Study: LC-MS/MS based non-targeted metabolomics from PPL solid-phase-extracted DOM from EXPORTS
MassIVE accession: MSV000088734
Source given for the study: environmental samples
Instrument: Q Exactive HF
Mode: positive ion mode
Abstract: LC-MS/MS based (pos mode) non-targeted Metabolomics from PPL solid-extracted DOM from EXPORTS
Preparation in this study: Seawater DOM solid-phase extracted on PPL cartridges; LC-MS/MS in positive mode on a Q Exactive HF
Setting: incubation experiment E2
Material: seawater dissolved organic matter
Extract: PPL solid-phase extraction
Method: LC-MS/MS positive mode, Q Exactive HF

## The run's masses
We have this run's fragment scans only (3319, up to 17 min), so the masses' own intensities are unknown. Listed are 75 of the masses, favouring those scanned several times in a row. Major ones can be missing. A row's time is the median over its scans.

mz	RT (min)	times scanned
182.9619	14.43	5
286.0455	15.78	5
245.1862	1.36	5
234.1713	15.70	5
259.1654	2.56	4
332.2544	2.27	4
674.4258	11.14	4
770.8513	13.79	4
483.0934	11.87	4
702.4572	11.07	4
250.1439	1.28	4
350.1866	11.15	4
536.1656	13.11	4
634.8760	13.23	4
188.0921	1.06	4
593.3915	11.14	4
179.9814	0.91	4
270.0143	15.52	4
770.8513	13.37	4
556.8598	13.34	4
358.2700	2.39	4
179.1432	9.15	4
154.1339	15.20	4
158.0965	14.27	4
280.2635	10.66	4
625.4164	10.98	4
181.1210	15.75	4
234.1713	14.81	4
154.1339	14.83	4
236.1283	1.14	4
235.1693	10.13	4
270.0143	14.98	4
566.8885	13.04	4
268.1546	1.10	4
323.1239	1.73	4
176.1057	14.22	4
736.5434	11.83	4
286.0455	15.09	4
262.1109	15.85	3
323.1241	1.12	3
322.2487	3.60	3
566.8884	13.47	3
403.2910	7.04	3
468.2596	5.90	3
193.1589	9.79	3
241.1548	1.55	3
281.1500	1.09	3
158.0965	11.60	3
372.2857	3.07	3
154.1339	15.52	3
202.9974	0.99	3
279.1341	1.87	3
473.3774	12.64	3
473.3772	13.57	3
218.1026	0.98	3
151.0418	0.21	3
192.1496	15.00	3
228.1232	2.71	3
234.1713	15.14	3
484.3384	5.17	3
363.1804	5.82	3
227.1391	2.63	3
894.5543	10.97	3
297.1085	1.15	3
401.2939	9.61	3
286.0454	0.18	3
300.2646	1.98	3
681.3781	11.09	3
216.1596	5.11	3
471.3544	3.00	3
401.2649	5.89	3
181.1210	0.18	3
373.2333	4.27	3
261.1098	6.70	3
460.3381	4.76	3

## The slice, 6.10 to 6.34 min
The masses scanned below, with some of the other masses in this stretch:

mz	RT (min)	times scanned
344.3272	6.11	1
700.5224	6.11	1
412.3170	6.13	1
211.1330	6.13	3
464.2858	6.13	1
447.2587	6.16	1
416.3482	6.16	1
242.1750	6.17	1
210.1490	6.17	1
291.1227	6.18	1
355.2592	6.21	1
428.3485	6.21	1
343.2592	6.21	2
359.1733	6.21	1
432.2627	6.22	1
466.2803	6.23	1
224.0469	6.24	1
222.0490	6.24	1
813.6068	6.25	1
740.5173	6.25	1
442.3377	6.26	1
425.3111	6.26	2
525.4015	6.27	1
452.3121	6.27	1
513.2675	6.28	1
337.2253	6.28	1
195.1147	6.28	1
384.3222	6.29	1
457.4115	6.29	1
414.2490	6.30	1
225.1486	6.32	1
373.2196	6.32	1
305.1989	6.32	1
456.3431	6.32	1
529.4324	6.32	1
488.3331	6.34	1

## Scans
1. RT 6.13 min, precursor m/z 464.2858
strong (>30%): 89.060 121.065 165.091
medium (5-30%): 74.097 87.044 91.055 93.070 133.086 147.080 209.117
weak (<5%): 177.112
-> Tentatively OCCOCCOCCOCCOCCOCCOCCOCCOc1ccccc1 (C22H38O9, [M+NH4]+). Likely class: Phenol ethers.
Candidates for C22H38O9 [M+NH4]+, with the chance of each:
- OCCOCCOCCOCCOCCOCCOCCOCCOc1ccccc1, p=67%
- other, p=33%
Peaks:
- 87.044 C4H7O2+
- 89.060 C4H9O2+
- 91.055 C7H7+
- 93.070 C7H9+
- 121.065 C8H9O+
- 133.086 C6H13O3+
- 147.080 C10H11O+
- 165.091 C10H13O2+
- 177.112 C8H17O4+
- 209.117 C12H17O3+

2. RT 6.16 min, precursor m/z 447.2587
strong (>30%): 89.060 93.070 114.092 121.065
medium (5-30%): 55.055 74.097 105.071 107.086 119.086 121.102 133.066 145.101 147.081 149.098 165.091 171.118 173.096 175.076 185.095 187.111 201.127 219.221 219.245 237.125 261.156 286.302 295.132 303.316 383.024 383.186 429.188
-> Ion formula C22H39O9+; adduct and structure open. Another ion of the same compound would help confirm this.
Peaks:
- 55.055 C4H7+
- 89.060 C4H9O2+
- 93.070 C7H9+
- 105.071 C8H9+
- 107.086 C8H11+
- 119.086 C9H11+
- 121.065 C8H9O+
- 121.102 C9H13+
- 133.066 C9H9O+
- 145.101 C11H13+
- 147.081 C10H11O+
- 165.091 C10H13O2+
- 171.118 C13H15+
- 173.096 C12H13O+
- 175.076 C11H11O2+
- 201.127 C14H17O+

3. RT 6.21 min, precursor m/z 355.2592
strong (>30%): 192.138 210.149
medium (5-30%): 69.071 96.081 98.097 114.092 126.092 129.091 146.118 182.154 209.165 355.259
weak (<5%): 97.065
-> Ion formula C19H35N2O4+; adduct and structure open.
Peaks:
- 69.071 C5H9+
- 96.081 C6H10N+
- 97.065 C6H9O+
- 98.097 C6H12N+
- 114.092 C6H12NO+
- 126.092 C7H12NO+
- 129.091 C7H13O2+
- 146.118 C7H16NO2+
- 182.154 C11H20NO+
- 192.138 C12H18NO+
- 209.165 C12H21N2O+
- 210.149 C12H20NO2+
- 355.259 C19H35N2O4+ (precursor)

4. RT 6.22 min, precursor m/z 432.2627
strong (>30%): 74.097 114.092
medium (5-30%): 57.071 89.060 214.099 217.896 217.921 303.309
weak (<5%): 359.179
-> Ranked ion formulas (unconfirmed): C21H39ClN3O4+, score 0.11. By mass alone: 114.092 C6H12NO+, 89.060 C4H9O2+, 74.097 C4H12N+.

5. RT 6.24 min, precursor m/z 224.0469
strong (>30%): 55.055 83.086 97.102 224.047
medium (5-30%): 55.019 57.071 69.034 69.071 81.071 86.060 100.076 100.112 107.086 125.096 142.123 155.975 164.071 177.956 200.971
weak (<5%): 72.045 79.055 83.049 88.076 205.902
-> By mass alone: 107.086 C8H11+, 86.060 C4H8NO+, 83.049 C5H7O+, 81.071 C6H9+, 79.055 C6H7+, 69.071 C5H9+, 69.034 C4H5O+.

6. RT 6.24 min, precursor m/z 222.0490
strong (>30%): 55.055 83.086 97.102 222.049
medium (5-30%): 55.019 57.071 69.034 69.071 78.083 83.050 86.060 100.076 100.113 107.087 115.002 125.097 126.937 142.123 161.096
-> Best ion formula, uncertain: C8H17BrNO+.
Candidates for C8H16BrNO [M+H]+, with the chance of each:
- CCCCCC(Br)CC(N)=O (in silico), p=6%
- 8-bromooctanamide, NC(=O)CCCCCCCBr, p=4%
- other, p=90%
Peaks:
- 55.019 C3H3O+
- 55.055 C4H7+
- 57.071 C4H9+
- 69.034 C4H5O+
- 69.071 C5H9+
- 83.050 C5H7O+
- 83.086 C6H11+
- 86.060 C4H8NO+
- 97.102 C7H13+
- 100.076 C5H10NO+
- 100.113 C6H14N+
- 107.087 C8H11+
- 142.123 C8H16NO+ loss of HBr
- 222.049 C8H17BrNO+ (precursor)

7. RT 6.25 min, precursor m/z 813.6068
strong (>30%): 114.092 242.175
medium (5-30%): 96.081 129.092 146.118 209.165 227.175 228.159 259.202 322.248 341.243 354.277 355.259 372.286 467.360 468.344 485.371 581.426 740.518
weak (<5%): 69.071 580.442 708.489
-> By mass alone: 146.118 C7H16NO2+, 129.092 C7H13O2+, 114.092 C6H12NO+, 96.081 C6H10N+.

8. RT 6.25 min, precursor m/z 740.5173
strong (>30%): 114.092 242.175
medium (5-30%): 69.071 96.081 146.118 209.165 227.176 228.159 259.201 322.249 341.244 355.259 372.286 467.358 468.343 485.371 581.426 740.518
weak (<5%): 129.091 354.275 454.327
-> [M+H]+ of C38H69N5O9; a weak lead is COC(=O)CCCCCNC(=O)CCCCCNC(=O)CCCCCNC(=O)CCCCCNC(=O)CCCCCNC(=O)CCCCC(=O)OC or something close to it.
Candidates for C38H69N5O9 [M+H]+, with the chance of each:
- COC(=O)CCCCCNC(=O)CCCCCNC(=O)CCCCCNC(=O)CCCCCNC(=O)CCCCCNC(=O)CCCCC(=O)OC, p=41%
- other, p=59%
Peaks:
- 69.071 C5H9+
- 96.081 C6H10N+
- 114.092 C6H12NO+
- 129.091 C7H13O2+
- 146.118 C7H16NO2+
- 209.165 C12H21N2O+
- 227.176 C12H23N2O2+
- 242.175 C13H24NO3+
- 341.244 C18H33N2O4+
- 354.275 C19H36N3O3+
- 372.286 C19H38N3O4+
- 485.371 C25H49N4O5+
- 740.518 C38H70N5O9+ (precursor)

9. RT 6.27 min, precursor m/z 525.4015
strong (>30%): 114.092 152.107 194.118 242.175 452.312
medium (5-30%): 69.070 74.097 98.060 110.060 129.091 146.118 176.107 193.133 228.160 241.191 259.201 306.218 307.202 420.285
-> By mass alone: 152.107 C9H14NO+, 146.118 C7H16NO2+, 129.091 C7H13O2+, 114.092 C6H12NO+, 110.060 C6H8NO+, 98.060 C5H8NO+, 74.097 C4H12N+, 69.070 C5H9+.

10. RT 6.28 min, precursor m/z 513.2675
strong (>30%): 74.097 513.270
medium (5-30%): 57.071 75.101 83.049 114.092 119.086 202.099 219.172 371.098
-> Ion formula C24H42NaO10+; adduct and structure open. Another ion of the same compound would help confirm this. Much of the strong signal is not assigned to this ion.

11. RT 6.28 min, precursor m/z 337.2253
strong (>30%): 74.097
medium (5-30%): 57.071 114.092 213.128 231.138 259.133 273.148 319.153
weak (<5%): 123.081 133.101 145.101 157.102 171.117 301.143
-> By mass alone: 114.092 C6H12NO+, 74.097 C4H12N+, 57.071 C4H9+.

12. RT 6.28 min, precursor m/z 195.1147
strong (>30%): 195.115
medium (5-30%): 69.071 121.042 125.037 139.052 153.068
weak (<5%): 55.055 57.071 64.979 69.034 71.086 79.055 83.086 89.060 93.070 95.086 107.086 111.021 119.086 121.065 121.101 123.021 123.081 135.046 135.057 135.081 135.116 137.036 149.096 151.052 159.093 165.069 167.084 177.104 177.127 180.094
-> [M+H]+ of C8H19O3P; a weak lead is Octylphosphonic acid, CCCCCCCCP(=O)(O)O or something close to it. Likely class: Organic phosphonic acids and derivatives.
Candidates for C8H19O3P [M+H]+, with the chance of each:
- Octylphosphonic acid, CCCCCCCCP(=O)(O)O, p=28%
- other, p=72%
Peaks:
- 55.055 C4H7+
- 57.071 C4H9+
- 69.071 C5H9+
- 71.086 C5H11+
- 79.055 C6H7+
- 83.086 C6H11+
- 93.070 C7H9+
- 95.086 C7H11+
- 107.086 C8H11+
- 111.021 C2H8O3P+ loss of C6H12
- 123.021 C3H8O3P+ loss of C5H12
- 125.037 C3H10O3P+ loss of C5H10
- 137.036 C4H10O3P+ loss of C4H10
- 139.052 C4H12O3P+ loss of C4H8
- 151.052 C5H12O3P+ loss of C3H8
- 153.068 C5H14O3P+ loss of C3H6
- 167.084 C6H16O3P+ loss of C2H4
- 195.115 C8H20O3P+ (precursor)

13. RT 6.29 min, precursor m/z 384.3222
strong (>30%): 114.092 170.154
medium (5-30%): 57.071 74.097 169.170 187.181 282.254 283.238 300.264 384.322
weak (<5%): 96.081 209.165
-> Ion C21H42N3O3+, likely [M+H]+ of C21H41N3O3; structure open. Likely class: Fatty Acyls.
Peaks:
- 57.071 C4H9+
- 74.097 C4H12N+
- 96.081 C6H10N+
- 114.092 C6H12NO+
- 169.170 C10H21N2+
- 170.154 C10H20NO+
- 187.181 C10H23N2O+
- 209.165 C12H21N2O+
- 282.254 C16H32N3O+
- 283.238 C16H31N2O2+
- 384.322 C21H42N3O3+ (precursor)

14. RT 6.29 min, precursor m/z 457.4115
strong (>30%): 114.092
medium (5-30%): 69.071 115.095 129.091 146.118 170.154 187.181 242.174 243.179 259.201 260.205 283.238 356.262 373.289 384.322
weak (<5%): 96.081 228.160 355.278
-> Ranked ion formulas (unconfirmed): C25H53N4O3+, score 0.16. By mass alone: 170.154 C10H20NO+, 146.118 C7H16NO2+, 129.091 C7H13O2+, 114.092 C6H12NO+, 69.071 C5H9+.

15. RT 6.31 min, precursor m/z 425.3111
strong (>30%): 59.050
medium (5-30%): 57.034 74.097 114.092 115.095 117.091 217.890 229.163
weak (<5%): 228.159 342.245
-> Likely PPG (7), CC(O)COC(C)COC(C)COC(C)COC(C)COC(C)COC(C)CO or a close isomer (C21H44O8, [M+H]+). Likely class: Organooxygen compounds.
Candidates for C21H44O8 [M+H]+, with the chance of each:
- PPG (7), CC(O)COC(C)COC(C)COC(C)COC(C)COC(C)COC(C)CO, p=47%
- other, p=53%
Peaks:
- 57.034 C3H5O+
- 59.050 C3H7O+
- 117.091 C6H13O2+

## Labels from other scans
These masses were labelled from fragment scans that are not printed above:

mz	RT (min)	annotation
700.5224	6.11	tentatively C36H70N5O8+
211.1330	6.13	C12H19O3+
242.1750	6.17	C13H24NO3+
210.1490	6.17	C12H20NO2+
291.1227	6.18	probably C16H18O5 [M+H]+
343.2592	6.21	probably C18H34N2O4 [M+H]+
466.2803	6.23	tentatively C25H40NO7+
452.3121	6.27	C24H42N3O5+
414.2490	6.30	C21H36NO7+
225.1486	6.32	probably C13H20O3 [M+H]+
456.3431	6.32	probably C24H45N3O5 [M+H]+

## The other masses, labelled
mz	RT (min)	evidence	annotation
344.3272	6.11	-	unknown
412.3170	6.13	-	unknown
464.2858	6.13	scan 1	tentatively OCCOCCOCCOCCOCCOCCOCCOCCOc1ccccc1, C22H38O9 [M+NH4]+, usually a lab contaminant
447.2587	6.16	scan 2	probably C22H39O9+
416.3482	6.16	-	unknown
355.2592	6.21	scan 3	C19H35N2O4+
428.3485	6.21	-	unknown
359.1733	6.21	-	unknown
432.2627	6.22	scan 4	unknown
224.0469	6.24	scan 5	unknown
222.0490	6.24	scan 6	tentatively C8H17BrNO+
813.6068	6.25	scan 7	unknown
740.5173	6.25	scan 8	tentatively COC(=O)CCCCCNC(=O)CCCCCNC(=O)CCCCCNC(=O)CCCCCNC(=O)CCCCCNC(=O)CCCCC(=O)OC or an isomer, C38H69N5O9 [M+H]+, usually a lab contaminant
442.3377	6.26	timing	probably [M+NH4]+ of the molecule that gives 425.3111 (likely PPG (7) or an isomer), usually a lab contaminant
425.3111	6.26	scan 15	likely PPG (7) or an isomer, C21H44O8 [M+H]+, usually a lab contaminant
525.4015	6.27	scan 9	unknown
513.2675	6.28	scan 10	probably C24H42NaO10+ (the spectrum may be mixed)
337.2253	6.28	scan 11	unknown
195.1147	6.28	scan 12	tentatively Octylphosphonic acid or an isomer, C8H19O3P [M+H]+, usually a lab contaminant
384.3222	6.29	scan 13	probably C21H41N3O3 [M+H]+
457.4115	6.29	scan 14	unknown
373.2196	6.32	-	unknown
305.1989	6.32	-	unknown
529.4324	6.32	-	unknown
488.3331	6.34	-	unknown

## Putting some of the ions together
- At 6.26 min, 2 masses probably come from one molecule, likely PPG (7) or an isomer (C21H44O8), usually a lab contaminant: 425.3111 [M+H]+ and 442.3377 [M+NH4]+.